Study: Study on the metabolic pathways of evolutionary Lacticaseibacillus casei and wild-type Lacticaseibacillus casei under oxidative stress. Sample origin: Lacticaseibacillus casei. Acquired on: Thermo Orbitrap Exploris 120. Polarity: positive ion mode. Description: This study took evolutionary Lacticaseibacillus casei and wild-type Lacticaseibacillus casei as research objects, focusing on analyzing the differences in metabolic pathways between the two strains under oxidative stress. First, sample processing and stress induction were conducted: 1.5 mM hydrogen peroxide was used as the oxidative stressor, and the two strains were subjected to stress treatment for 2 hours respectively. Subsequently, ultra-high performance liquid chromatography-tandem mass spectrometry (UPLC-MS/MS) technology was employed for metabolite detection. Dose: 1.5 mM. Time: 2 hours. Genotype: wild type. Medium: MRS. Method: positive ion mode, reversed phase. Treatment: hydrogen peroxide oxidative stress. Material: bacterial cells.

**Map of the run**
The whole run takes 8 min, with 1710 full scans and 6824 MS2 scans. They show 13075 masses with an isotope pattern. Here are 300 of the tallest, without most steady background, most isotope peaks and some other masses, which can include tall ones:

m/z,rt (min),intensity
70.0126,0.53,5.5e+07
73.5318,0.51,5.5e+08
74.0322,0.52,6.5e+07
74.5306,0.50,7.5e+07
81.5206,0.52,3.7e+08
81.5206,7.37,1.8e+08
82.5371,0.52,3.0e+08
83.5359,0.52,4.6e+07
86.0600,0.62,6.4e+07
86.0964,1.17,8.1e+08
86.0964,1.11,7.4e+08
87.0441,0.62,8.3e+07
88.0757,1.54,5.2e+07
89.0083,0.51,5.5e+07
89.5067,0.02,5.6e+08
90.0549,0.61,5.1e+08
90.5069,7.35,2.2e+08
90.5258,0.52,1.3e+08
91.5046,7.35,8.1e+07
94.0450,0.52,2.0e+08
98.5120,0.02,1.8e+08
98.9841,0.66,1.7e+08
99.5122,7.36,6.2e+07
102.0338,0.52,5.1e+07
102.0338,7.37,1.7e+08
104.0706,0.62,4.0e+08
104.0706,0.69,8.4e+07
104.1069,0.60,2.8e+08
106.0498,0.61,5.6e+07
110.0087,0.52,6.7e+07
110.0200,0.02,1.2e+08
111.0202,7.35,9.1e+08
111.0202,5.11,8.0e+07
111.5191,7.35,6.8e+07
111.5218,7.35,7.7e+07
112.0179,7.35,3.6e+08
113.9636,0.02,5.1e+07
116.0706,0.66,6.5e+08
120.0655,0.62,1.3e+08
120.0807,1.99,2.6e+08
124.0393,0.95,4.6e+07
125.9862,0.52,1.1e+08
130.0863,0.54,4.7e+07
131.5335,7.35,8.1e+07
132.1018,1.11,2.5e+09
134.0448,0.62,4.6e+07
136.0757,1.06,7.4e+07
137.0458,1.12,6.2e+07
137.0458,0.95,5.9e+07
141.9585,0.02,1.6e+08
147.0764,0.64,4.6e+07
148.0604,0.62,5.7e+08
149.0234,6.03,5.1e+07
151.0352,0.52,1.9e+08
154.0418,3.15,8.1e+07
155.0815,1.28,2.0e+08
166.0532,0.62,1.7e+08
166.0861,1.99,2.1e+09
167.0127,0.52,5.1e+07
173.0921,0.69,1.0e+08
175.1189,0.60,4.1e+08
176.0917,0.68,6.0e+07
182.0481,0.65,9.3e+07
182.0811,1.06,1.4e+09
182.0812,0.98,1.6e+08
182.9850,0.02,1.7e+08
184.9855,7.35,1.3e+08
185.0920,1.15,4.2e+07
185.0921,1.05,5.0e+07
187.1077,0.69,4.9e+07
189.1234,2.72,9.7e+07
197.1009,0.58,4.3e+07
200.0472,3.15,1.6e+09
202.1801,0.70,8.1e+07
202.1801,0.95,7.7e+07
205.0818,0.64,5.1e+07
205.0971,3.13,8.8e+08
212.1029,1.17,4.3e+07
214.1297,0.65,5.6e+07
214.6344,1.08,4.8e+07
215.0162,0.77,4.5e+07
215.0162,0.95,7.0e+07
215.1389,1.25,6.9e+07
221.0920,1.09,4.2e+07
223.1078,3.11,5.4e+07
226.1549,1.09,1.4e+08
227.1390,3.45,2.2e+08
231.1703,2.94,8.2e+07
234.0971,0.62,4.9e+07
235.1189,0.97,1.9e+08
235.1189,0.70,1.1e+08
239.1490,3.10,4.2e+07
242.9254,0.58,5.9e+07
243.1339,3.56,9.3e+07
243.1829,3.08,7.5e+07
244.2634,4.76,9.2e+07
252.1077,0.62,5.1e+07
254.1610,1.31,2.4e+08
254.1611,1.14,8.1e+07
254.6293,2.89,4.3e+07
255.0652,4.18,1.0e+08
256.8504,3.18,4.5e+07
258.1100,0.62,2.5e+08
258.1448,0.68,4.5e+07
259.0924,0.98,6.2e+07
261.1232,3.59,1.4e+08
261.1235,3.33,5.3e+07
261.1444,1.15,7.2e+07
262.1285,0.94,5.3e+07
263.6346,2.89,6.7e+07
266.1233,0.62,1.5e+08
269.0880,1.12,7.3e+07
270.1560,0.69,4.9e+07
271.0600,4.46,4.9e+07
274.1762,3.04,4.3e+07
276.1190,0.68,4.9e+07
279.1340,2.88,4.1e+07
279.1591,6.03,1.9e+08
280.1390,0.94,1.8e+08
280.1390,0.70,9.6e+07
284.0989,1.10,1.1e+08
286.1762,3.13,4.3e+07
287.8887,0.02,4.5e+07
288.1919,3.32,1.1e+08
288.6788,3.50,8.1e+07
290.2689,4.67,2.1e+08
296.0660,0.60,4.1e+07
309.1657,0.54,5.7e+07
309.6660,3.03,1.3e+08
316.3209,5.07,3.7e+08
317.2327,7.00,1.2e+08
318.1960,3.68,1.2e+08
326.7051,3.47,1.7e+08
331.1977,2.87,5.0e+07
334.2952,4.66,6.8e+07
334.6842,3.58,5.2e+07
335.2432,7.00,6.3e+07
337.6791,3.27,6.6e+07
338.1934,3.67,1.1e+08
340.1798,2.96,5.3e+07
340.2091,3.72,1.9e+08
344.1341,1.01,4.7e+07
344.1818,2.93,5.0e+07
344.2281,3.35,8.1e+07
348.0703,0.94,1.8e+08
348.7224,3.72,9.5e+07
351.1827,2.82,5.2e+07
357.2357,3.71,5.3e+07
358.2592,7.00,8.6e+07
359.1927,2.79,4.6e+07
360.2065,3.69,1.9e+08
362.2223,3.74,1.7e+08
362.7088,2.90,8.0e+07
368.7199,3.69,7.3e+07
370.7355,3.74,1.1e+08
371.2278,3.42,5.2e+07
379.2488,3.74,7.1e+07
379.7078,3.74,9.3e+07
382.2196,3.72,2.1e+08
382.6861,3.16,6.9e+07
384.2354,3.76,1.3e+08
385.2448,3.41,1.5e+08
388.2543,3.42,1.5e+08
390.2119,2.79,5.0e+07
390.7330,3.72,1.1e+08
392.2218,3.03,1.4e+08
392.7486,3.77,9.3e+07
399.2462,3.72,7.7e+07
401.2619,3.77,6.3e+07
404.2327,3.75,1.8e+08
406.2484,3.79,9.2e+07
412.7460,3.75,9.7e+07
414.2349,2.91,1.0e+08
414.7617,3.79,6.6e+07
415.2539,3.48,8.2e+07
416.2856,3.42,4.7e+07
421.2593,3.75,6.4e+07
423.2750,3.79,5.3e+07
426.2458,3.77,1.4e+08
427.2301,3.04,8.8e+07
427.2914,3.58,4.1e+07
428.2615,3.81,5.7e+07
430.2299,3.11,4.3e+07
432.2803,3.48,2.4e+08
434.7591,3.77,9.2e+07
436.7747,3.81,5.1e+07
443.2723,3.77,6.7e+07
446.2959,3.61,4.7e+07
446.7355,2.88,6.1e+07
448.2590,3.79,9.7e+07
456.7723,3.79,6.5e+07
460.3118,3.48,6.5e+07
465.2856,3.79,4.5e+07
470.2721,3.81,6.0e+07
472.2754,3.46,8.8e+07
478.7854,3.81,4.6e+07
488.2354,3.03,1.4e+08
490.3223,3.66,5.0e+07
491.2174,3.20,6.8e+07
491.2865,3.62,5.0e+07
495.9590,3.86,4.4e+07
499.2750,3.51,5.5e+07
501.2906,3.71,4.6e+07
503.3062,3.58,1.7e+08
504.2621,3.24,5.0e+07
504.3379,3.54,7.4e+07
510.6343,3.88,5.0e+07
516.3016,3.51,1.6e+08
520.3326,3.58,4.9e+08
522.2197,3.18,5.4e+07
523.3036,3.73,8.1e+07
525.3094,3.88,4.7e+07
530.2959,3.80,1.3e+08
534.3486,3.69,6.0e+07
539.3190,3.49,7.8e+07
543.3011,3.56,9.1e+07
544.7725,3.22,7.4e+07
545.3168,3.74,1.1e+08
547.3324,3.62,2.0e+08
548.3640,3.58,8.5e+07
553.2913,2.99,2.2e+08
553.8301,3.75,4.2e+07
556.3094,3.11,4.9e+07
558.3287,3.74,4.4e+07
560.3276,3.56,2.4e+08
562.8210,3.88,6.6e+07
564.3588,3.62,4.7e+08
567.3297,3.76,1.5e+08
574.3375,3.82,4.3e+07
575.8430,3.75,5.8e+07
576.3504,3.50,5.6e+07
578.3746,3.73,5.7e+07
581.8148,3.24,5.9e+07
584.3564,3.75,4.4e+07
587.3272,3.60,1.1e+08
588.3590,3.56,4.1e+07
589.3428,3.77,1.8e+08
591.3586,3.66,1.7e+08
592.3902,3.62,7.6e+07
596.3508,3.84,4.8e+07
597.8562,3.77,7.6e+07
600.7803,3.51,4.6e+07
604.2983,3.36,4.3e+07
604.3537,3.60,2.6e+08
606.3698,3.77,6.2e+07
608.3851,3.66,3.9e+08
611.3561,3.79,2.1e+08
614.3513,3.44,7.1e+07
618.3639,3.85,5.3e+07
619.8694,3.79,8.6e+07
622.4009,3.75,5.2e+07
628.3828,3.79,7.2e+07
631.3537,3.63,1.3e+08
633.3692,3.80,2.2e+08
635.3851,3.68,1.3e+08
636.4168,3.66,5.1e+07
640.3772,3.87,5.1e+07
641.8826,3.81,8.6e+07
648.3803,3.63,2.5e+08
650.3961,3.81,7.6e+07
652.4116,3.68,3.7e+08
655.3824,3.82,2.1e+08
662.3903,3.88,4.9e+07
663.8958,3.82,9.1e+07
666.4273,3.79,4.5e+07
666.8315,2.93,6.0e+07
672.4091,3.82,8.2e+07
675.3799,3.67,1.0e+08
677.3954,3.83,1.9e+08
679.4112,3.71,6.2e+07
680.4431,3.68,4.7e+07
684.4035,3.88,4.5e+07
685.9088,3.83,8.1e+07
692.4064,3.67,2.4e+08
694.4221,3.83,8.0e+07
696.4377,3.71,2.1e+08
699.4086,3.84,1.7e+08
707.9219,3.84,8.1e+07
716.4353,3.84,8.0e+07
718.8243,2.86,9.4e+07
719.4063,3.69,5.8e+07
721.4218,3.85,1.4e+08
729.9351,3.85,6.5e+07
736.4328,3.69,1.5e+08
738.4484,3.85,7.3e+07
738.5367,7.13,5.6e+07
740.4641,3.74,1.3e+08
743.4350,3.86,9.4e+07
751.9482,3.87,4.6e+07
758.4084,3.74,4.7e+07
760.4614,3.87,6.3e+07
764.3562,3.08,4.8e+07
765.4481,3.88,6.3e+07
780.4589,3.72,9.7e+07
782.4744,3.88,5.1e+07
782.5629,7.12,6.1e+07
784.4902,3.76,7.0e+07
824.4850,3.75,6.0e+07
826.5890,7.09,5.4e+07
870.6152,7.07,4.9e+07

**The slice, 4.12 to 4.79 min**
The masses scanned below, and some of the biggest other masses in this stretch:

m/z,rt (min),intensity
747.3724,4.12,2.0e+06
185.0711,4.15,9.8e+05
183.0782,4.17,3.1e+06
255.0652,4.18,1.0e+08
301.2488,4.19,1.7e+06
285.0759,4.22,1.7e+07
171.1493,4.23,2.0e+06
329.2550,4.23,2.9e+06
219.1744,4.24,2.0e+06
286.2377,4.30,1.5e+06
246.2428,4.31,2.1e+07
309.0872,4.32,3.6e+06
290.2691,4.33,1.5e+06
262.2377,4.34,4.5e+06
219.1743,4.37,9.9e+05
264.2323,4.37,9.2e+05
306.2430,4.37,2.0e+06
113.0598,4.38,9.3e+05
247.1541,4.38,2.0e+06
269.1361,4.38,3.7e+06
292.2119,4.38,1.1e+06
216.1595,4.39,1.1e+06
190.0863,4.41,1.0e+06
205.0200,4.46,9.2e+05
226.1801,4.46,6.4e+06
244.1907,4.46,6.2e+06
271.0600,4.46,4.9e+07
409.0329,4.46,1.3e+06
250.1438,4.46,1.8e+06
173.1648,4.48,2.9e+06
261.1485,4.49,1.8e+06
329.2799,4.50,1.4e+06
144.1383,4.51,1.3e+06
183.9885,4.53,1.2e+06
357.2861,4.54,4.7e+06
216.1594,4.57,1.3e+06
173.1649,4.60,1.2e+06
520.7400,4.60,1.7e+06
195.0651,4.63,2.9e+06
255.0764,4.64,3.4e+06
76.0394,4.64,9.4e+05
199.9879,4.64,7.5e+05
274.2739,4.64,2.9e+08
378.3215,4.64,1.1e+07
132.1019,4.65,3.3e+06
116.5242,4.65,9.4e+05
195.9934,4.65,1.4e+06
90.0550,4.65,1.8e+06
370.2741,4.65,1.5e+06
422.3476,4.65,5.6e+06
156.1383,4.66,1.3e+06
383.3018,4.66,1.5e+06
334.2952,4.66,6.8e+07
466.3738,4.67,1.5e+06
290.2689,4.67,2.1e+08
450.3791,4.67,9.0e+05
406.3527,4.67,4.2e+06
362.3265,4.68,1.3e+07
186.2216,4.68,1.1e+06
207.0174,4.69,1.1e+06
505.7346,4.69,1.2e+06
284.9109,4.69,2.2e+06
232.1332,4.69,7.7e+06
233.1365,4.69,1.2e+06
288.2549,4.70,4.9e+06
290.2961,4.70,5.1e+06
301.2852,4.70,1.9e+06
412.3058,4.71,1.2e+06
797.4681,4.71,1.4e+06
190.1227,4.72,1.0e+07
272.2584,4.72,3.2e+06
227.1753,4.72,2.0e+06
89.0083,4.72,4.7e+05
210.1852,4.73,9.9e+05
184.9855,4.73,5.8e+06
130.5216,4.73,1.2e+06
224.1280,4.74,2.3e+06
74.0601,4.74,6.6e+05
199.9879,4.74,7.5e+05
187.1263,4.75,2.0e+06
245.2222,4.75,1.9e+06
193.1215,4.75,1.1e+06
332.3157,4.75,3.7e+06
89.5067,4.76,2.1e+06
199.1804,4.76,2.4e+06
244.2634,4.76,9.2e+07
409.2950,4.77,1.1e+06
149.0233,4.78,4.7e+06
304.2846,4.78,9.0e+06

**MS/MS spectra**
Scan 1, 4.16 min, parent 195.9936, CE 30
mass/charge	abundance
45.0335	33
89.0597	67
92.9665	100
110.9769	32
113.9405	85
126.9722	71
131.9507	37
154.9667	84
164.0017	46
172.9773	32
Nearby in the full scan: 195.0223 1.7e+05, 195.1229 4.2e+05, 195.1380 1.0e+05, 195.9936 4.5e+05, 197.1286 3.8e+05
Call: Reads as inorganic or metal-containing ion.

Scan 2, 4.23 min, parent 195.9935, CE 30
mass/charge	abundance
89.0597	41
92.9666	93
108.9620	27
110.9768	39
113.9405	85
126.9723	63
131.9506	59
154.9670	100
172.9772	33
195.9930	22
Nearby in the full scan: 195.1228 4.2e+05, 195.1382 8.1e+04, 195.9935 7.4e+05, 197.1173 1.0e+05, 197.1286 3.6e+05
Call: Reads as inorganic or metal-containing ion.

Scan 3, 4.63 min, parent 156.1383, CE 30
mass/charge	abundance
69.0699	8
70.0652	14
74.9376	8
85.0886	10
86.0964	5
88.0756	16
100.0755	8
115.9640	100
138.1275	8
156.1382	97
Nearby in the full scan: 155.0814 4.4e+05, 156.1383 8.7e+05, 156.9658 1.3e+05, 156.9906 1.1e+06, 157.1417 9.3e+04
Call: Ion C9H18NO+, likely [M+H]+ of C9H17NO; structure open.

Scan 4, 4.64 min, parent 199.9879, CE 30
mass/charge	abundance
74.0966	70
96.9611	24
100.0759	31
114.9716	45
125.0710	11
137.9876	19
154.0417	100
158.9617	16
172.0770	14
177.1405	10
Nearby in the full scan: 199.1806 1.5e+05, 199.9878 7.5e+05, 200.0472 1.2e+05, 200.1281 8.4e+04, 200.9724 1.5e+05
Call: No confident formula. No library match.

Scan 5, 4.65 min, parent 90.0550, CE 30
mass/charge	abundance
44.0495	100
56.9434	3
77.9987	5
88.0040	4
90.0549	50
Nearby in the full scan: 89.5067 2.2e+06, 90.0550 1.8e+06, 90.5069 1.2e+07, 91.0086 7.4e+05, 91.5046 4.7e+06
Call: Ion C3H8NO2+, likely [M+H]+ of C3H7NO2; structure open. The spectrum may be mixed.
Candidates for C3H7NO2 [M+H]+, with the chance of each:
  Alanine, CC(N)C(=O)O, p=27%
  Sarcosine, CNCC(=O)O, p=3%
  beta-Alanine, NCCC(=O)O, p=3%
  something else, p=67%
Peaks:
  44.0495 C2H6N+ (CH2O2 lost)
  90.0549 C3H8NO2+ precursor

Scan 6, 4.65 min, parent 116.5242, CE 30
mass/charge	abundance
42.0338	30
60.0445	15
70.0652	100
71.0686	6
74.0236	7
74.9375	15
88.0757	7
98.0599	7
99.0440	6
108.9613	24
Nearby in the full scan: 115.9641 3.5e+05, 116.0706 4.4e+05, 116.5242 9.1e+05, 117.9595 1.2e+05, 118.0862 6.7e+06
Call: No confident formula. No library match. The spectrum may be mixed.

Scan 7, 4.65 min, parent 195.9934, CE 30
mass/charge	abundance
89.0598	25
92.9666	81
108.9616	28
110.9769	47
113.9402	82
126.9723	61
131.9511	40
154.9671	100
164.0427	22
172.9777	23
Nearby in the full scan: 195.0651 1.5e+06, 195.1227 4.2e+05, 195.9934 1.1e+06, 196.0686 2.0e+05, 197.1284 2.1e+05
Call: Reads as inorganic or metal-containing ion.

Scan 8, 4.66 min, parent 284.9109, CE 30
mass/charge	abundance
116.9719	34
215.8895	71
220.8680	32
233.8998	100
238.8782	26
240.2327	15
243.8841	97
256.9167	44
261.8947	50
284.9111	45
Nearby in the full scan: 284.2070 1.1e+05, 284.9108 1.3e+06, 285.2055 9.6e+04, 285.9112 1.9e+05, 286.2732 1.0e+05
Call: Reads as inorganic or metal-containing ion.

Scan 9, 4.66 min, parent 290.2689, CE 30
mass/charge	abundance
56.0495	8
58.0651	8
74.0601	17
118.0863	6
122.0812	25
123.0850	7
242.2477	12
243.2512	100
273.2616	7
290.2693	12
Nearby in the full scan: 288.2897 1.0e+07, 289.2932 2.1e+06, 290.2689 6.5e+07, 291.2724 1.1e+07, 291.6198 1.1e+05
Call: Tentative composition C16H36NO3+. Some main peaks are unassigned, so the spectrum may be mixed.

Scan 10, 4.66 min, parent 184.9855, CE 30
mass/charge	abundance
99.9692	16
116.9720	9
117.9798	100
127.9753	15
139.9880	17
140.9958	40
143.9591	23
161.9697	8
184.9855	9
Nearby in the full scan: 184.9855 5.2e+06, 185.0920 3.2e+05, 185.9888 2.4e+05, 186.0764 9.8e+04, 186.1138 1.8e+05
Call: Reads as inorganic or metal-containing ion.

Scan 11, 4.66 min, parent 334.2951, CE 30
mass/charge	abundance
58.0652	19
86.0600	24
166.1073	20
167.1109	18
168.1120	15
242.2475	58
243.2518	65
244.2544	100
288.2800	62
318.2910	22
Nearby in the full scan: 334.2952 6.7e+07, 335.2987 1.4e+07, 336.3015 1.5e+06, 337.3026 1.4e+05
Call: Ion formula C18H40NO4+; adduct and structure open. A better scan would help confirm this. Some main peaks are unassigned, so the spectrum may be mixed.

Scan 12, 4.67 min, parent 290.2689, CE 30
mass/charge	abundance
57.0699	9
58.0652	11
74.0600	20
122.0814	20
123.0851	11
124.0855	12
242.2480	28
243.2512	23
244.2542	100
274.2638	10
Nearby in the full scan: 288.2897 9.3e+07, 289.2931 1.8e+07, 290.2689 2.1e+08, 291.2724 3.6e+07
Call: Ion formula C16H36NO3+; adduct and structure open. A better scan would help confirm this. Some main peaks are unassigned, so the spectrum may be mixed.

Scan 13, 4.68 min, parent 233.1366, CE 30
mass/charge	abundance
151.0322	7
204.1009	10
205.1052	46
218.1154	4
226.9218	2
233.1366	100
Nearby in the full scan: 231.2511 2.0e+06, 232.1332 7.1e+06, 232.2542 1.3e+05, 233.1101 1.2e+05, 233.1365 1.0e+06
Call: Ion formula C14H18NO2+; adduct and structure open. The selected precursor is its M+1 isotope peak.

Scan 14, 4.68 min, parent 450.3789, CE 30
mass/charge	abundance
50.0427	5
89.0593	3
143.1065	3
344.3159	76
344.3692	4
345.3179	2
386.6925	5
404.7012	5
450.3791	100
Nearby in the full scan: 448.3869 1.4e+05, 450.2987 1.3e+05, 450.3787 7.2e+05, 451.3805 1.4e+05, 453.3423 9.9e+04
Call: Formula candidates: C24H52NO6+ 0.77. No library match.

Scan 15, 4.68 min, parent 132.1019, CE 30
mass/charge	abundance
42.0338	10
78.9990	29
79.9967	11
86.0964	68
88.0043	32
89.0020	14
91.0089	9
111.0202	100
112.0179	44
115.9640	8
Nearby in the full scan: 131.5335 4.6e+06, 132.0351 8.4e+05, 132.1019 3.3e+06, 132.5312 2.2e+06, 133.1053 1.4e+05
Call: Ion formula C6H14NO2+; adduct and structure open. Some main peaks are unassigned, so the spectrum may be mixed. The spectrum may be mixed.

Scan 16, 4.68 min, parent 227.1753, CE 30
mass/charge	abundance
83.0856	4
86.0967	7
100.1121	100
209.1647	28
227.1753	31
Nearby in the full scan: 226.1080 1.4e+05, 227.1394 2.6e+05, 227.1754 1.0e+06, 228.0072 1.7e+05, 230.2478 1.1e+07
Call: [M+H]+ of C12H22N2O2; best candidate, uncertain: 1,8-diazacyclotetradecane-2,7-dione, O=C1CCCCC(=O)NCCCCCCN1.
Candidates for C12H22N2O2 [M+H]+, with the chance of each:
  1,8-diazacyclotetradecane-2,7-dione, O=C1CCCCC(=O)NCCCCCCN1, p=52%
  something else, p=48%
Peaks:
  86.0967 C5H12N+
  100.1121 C6H14N+
  209.1647 C12H21N2O+ (H2O lost)
  227.1753 C12H23N2O2+ precursor

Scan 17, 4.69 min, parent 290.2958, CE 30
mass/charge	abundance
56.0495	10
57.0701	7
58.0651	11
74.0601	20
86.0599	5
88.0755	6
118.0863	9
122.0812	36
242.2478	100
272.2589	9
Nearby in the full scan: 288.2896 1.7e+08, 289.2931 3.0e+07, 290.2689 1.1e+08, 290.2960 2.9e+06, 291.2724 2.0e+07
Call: Fragments with one fitting formula: 88.0755 C4H10NO+, 74.0601 C3H8NO+, 58.0651 C3H8N+, 57.0701 C4H9+, 56.0495 C3H6N+. No confident formula. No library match. The spectrum may be mixed.

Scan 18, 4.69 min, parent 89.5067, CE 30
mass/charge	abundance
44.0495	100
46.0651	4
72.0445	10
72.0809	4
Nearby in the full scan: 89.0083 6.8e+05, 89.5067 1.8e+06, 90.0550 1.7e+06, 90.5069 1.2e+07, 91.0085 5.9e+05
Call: No confident formula. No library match. The spectrum may be mixed.

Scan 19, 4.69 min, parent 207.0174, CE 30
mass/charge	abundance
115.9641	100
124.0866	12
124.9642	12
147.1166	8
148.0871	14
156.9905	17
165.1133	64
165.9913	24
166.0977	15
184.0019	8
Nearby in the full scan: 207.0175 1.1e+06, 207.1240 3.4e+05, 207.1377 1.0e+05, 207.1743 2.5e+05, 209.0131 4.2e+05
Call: No confident formula. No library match.

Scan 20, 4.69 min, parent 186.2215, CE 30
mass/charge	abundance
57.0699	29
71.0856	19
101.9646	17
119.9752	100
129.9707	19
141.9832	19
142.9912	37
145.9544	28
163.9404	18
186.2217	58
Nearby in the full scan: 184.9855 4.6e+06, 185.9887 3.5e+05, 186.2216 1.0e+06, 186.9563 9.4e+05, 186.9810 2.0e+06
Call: Ion formula C12H28N+; adduct and structure open. Some main peaks are unassigned, so the spectrum may be mixed. The spectrum may be mixed.

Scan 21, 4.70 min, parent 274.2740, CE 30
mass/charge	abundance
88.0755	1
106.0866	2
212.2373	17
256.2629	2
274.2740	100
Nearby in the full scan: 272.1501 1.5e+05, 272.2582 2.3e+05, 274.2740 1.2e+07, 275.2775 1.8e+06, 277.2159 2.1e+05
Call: Tentatively Lauryldiethanolamine, CCCCCCCCCCCCN(CCO)CCO or a related isomer (C16H35NO2, [M+H]+). Class: Organonitrogen compounds.
Peaks:
  88.0755 C4H10NO+
  106.0866 C4H12NO2+
  212.2373 C14H30N+ (C2H6O2 lost)
  256.2629 C16H34NO+ (H2O lost)
  274.2740 C16H36NO2+ precursor

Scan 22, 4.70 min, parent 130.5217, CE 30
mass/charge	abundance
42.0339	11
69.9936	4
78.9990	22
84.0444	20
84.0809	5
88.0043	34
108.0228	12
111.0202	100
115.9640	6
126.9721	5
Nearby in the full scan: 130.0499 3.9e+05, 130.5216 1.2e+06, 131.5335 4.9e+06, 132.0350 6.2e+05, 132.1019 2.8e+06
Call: No confident formula. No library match. The spectrum may be mixed.

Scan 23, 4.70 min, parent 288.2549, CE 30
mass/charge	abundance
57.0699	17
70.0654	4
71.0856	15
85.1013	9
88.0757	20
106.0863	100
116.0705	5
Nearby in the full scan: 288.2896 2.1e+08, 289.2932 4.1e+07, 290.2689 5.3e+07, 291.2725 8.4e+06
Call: Fragments with one fitting formula: 106.0863 C4H12NO2+, 88.0757 C4H10NO+, 85.1013 C6H13+, 71.0856 C5H11+, 57.0699 C4H9+. No confident formula. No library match. The spectrum may be mixed.

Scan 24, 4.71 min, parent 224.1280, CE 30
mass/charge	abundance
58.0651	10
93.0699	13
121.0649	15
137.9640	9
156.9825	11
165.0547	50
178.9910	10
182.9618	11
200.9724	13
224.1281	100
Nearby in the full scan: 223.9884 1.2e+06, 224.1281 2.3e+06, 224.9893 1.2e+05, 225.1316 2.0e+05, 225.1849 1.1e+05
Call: Ion formula C12H18NO3+; adduct and structure open. A better scan would help confirm this.
Peaks:
  58.0651 C3H8N+
  93.0699 C7H9+
  121.0649 C8H9O+
  165.0547 C9H9O3+ (C3H9N lost)
  224.1281 C12H18NO3+ precursor

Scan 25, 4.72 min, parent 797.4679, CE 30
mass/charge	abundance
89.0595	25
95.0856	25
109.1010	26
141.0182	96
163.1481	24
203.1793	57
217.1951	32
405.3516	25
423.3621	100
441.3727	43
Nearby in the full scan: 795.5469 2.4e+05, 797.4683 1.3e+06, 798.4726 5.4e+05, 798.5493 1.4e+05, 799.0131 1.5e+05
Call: Tentatively Soyasaponin III, CC1(C)CC(O)C2(C)CCC3(C)C(=CCC4C5(C)CCC(OC6OC(C(=O)O)C(O)C(O)C6OC6OC(CO)C(O)C(O)C6O)C(C)(CO)C5CCC43C)C2C1 or a related isomer (C42H68O14, [M+H]+).
Candidates for C42H68O14 [M+H]+, with the chance of each:
  Soyasaponin III, CC1(C)CC(O)C2(C)CCC3(C)C(=CCC4C5(C)CCC(OC6OC(C(=O)O)C(O)C(O)C6OC6OC(CO)C(O)C(O)C6O)C(C)(CO)C5CCC43C)C2C1, p=29%
  something else, p=71%
Peaks:
  89.0595 C4H9O2+
  95.0856 C7H11+
  109.1010 C8H13+
  141.0182 C6H5O4+
  163.1481 C12H19+
  203.1793 C15H23+
  217.1951 C16H25+
  405.3516 C30H45+
  423.3621 C30H47O+
  441.3727 C30H49O2+

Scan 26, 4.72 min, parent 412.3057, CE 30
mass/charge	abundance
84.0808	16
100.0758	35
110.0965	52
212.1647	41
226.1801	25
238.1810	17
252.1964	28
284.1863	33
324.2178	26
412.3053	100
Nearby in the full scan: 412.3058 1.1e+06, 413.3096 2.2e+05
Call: Tentative composition C23H42NO5+.
Peaks:
  84.0808 C5H10N+
  100.0758 C5H10NO+
  110.0965 C7H12N+
  212.1647 C12H22NO2+
  226.1801 C13H24NO2+
  238.1810 C14H24NO2+
  252.1964 C15H26NO2+
  284.1863 C15H26NO4+
  324.2178 C18H30NO4+ (C5H12O lost)
  412.3053 C23H42NO5+ precursor

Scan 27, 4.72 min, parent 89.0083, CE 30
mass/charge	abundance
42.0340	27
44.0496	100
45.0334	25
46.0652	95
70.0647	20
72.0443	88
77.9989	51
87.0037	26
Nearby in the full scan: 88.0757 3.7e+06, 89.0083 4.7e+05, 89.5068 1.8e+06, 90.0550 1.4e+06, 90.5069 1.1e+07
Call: No confident formula. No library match. The spectrum may be mixed.

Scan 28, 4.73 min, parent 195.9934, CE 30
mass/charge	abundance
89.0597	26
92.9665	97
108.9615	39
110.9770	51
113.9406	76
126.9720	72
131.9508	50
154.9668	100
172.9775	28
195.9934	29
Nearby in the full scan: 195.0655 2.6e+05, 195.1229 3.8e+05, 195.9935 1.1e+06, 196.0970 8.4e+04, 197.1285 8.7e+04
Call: Reads as inorganic or metal-containing ion.

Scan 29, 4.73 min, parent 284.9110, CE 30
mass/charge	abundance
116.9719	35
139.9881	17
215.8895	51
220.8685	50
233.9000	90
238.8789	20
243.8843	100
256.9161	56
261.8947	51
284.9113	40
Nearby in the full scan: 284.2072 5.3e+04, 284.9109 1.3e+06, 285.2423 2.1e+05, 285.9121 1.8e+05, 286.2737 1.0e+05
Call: Reads as inorganic or metal-containing ion.

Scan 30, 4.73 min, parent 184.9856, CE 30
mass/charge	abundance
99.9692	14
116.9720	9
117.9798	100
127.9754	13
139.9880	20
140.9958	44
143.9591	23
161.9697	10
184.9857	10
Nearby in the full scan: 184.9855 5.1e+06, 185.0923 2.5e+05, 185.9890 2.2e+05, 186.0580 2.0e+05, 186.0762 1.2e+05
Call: Reads as inorganic or metal-containing ion.

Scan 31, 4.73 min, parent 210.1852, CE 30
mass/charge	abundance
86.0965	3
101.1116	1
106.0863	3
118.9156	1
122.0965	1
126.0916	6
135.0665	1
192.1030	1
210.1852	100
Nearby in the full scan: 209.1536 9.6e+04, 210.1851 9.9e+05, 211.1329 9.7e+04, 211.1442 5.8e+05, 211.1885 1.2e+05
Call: Ion formula C13H24NO+; adduct and structure open. A better scan would help confirm this.
Peaks:
  86.0965 C5H12N+
  122.0965 C8H12N+ (C5H12O lost)
  126.0916 C7H12NO+ (C6H12 lost)
  210.1852 C13H24NO+ precursor

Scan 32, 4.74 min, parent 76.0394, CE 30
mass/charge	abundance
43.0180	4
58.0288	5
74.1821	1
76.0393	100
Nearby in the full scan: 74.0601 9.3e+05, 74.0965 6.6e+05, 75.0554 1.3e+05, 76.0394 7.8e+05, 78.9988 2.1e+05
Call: Ion formula C2H6NO2+; adduct and structure open.

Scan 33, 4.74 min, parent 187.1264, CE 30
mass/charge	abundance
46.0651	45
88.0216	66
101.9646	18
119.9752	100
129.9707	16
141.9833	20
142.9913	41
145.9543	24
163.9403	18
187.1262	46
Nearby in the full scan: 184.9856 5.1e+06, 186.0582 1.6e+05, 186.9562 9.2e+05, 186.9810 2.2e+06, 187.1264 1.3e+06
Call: Tentative composition C9H19N2S+. The call may need more than this one scan. Some main peaks are unassigned, so the spectrum may be mixed. The spectrum may be mixed.

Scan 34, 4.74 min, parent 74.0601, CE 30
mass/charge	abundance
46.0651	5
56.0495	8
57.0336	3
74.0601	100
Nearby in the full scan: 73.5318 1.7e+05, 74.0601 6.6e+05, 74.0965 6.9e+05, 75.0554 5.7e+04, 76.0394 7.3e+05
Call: Ion C3H8NO+, likely [M+H]+ of C3H7NO; structure open. The spectrum may be mixed.
Candidates for C3H7NO [M+H]+, with the chance of each:
  Aminoacetone, CC(=O)CN, p=24%
  Propanamide, CCC(N)=O, p=9%
  2-aminoprop-2-en-1-ol, C=C(N)CO, p=3%
  something else, p=64%
Peaks:
  46.0651 C2H8N+ (CO lost)
  56.0495 C3H6N+ (H2O lost)
  57.0336 C3H5O+ (NH3 lost)
  74.0601 C3H8NO+ precursor

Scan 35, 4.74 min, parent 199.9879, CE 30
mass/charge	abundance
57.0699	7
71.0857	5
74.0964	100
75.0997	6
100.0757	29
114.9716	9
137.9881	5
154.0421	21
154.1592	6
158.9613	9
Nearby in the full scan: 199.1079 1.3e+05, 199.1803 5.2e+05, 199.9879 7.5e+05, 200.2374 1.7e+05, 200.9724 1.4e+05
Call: No confident formula. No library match.

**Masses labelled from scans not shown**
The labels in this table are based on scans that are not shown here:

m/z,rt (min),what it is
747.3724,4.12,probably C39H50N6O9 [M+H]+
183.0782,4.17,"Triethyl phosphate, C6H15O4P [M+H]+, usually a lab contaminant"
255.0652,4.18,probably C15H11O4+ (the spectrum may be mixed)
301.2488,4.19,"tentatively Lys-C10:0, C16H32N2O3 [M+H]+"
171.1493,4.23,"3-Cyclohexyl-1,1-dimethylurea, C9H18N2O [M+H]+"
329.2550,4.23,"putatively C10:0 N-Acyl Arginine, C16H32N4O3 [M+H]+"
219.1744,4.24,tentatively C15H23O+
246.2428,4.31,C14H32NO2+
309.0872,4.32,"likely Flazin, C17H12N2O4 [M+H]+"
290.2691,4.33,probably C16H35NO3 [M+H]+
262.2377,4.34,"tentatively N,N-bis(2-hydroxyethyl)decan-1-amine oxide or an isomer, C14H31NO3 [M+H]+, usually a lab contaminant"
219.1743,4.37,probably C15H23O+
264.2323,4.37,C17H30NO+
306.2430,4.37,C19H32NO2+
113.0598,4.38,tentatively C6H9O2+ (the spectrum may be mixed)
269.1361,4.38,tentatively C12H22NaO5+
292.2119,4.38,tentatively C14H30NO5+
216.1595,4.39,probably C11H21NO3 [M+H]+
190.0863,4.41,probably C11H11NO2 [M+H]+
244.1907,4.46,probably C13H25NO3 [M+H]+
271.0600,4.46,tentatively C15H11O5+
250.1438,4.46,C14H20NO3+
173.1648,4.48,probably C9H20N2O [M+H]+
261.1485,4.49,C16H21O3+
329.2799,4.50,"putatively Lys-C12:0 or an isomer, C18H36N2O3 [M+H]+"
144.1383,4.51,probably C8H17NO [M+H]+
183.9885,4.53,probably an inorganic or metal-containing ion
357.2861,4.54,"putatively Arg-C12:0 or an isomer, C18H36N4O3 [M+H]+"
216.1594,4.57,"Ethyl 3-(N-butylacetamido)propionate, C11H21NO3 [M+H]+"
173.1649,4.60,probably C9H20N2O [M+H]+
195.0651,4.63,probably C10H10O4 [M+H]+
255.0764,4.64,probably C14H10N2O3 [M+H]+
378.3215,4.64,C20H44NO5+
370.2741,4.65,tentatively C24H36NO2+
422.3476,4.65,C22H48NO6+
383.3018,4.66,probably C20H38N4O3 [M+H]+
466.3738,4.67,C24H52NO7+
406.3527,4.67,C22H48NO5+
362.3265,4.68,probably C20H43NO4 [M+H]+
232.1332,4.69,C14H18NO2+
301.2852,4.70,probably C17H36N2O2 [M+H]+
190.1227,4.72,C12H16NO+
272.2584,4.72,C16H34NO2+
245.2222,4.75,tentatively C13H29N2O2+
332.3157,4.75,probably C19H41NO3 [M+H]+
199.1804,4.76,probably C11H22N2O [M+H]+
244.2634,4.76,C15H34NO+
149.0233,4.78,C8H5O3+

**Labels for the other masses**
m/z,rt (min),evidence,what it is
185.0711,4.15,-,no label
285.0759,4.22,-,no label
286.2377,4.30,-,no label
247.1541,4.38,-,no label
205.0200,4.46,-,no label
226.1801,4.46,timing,probably [M+H-H2O]+ of the molecule that gives 244.1907 (C13H25NO3)
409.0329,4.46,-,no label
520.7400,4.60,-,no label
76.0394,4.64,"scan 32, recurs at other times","probably C2H6NO2+ (perhaps background, or a peak's tail)"
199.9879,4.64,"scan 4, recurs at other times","no label (perhaps background, or a peak's tail)"
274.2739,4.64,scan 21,"tentatively Lauryldiethanolamine or an isomer, C16H35NO2 [M+H]+, usually a lab contaminant"
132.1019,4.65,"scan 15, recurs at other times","probably C6H14NO2+ (the spectrum may be mixed) (perhaps background, or a peak's tail)"
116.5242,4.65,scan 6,no label
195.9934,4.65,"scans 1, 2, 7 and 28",probably an inorganic or metal-containing ion
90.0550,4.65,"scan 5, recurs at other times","probably C3H7NO2 [M+H]+ (the spectrum may be mixed) (perhaps background, or a peak's tail)"
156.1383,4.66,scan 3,probably C9H17NO [M+H]+
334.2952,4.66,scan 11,probably C18H40NO4+ (the spectrum may be mixed)
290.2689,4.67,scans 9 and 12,tentatively C16H36NO3+ (the spectrum may be mixed)
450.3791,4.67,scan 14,no label
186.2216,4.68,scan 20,probably C12H28N+ (the spectrum may be mixed)
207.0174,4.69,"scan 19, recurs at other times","no label (perhaps background, or a peak's tail)"
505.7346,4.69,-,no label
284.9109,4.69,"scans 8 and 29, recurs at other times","probably an inorganic or metal-containing ion (perhaps background, or a peak's tail)"
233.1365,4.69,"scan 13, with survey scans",probably an isotope peak of 232.1332
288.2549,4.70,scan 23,no label
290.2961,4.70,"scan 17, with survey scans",probably an isotope peak of 288.2896
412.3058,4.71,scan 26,tentatively C23H42NO5+
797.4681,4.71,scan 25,"tentatively Soyasaponin III or an isomer, C42H68O14 [M+H]+"
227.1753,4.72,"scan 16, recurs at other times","tentatively 1,8-diazacyclotetradecane-2,7-dione, C12H22N2O2 [M+H]+, usually a lab contaminant (perhaps background, or a peak's tail)"
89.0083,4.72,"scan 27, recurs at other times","no label (perhaps background, or a peak's tail)"
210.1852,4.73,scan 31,probably C13H24NO+
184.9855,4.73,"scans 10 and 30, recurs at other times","probably an inorganic or metal-containing ion (perhaps background, or a peak's tail)"
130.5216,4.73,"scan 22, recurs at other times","no label (perhaps background, or a peak's tail)"
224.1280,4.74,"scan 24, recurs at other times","probably C12H18NO3+ (perhaps background, or a peak's tail)"
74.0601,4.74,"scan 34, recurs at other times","probably C3H7NO [M+H]+ (the spectrum may be mixed) (perhaps background, or a peak's tail)"
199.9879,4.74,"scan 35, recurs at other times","no label (perhaps background, or a peak's tail)"
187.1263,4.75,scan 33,tentatively C9H19N2S+ (the spectrum may be mixed)
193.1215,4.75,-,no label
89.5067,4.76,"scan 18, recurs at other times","no label (perhaps background, or a peak's tail)"
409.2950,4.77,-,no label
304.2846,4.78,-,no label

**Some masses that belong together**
- At 4.46 min, 2 masses probably come from one molecule, C13H25NO3: 244.1907 [M+H]+ and 226.1801 [M+H-H2O]+.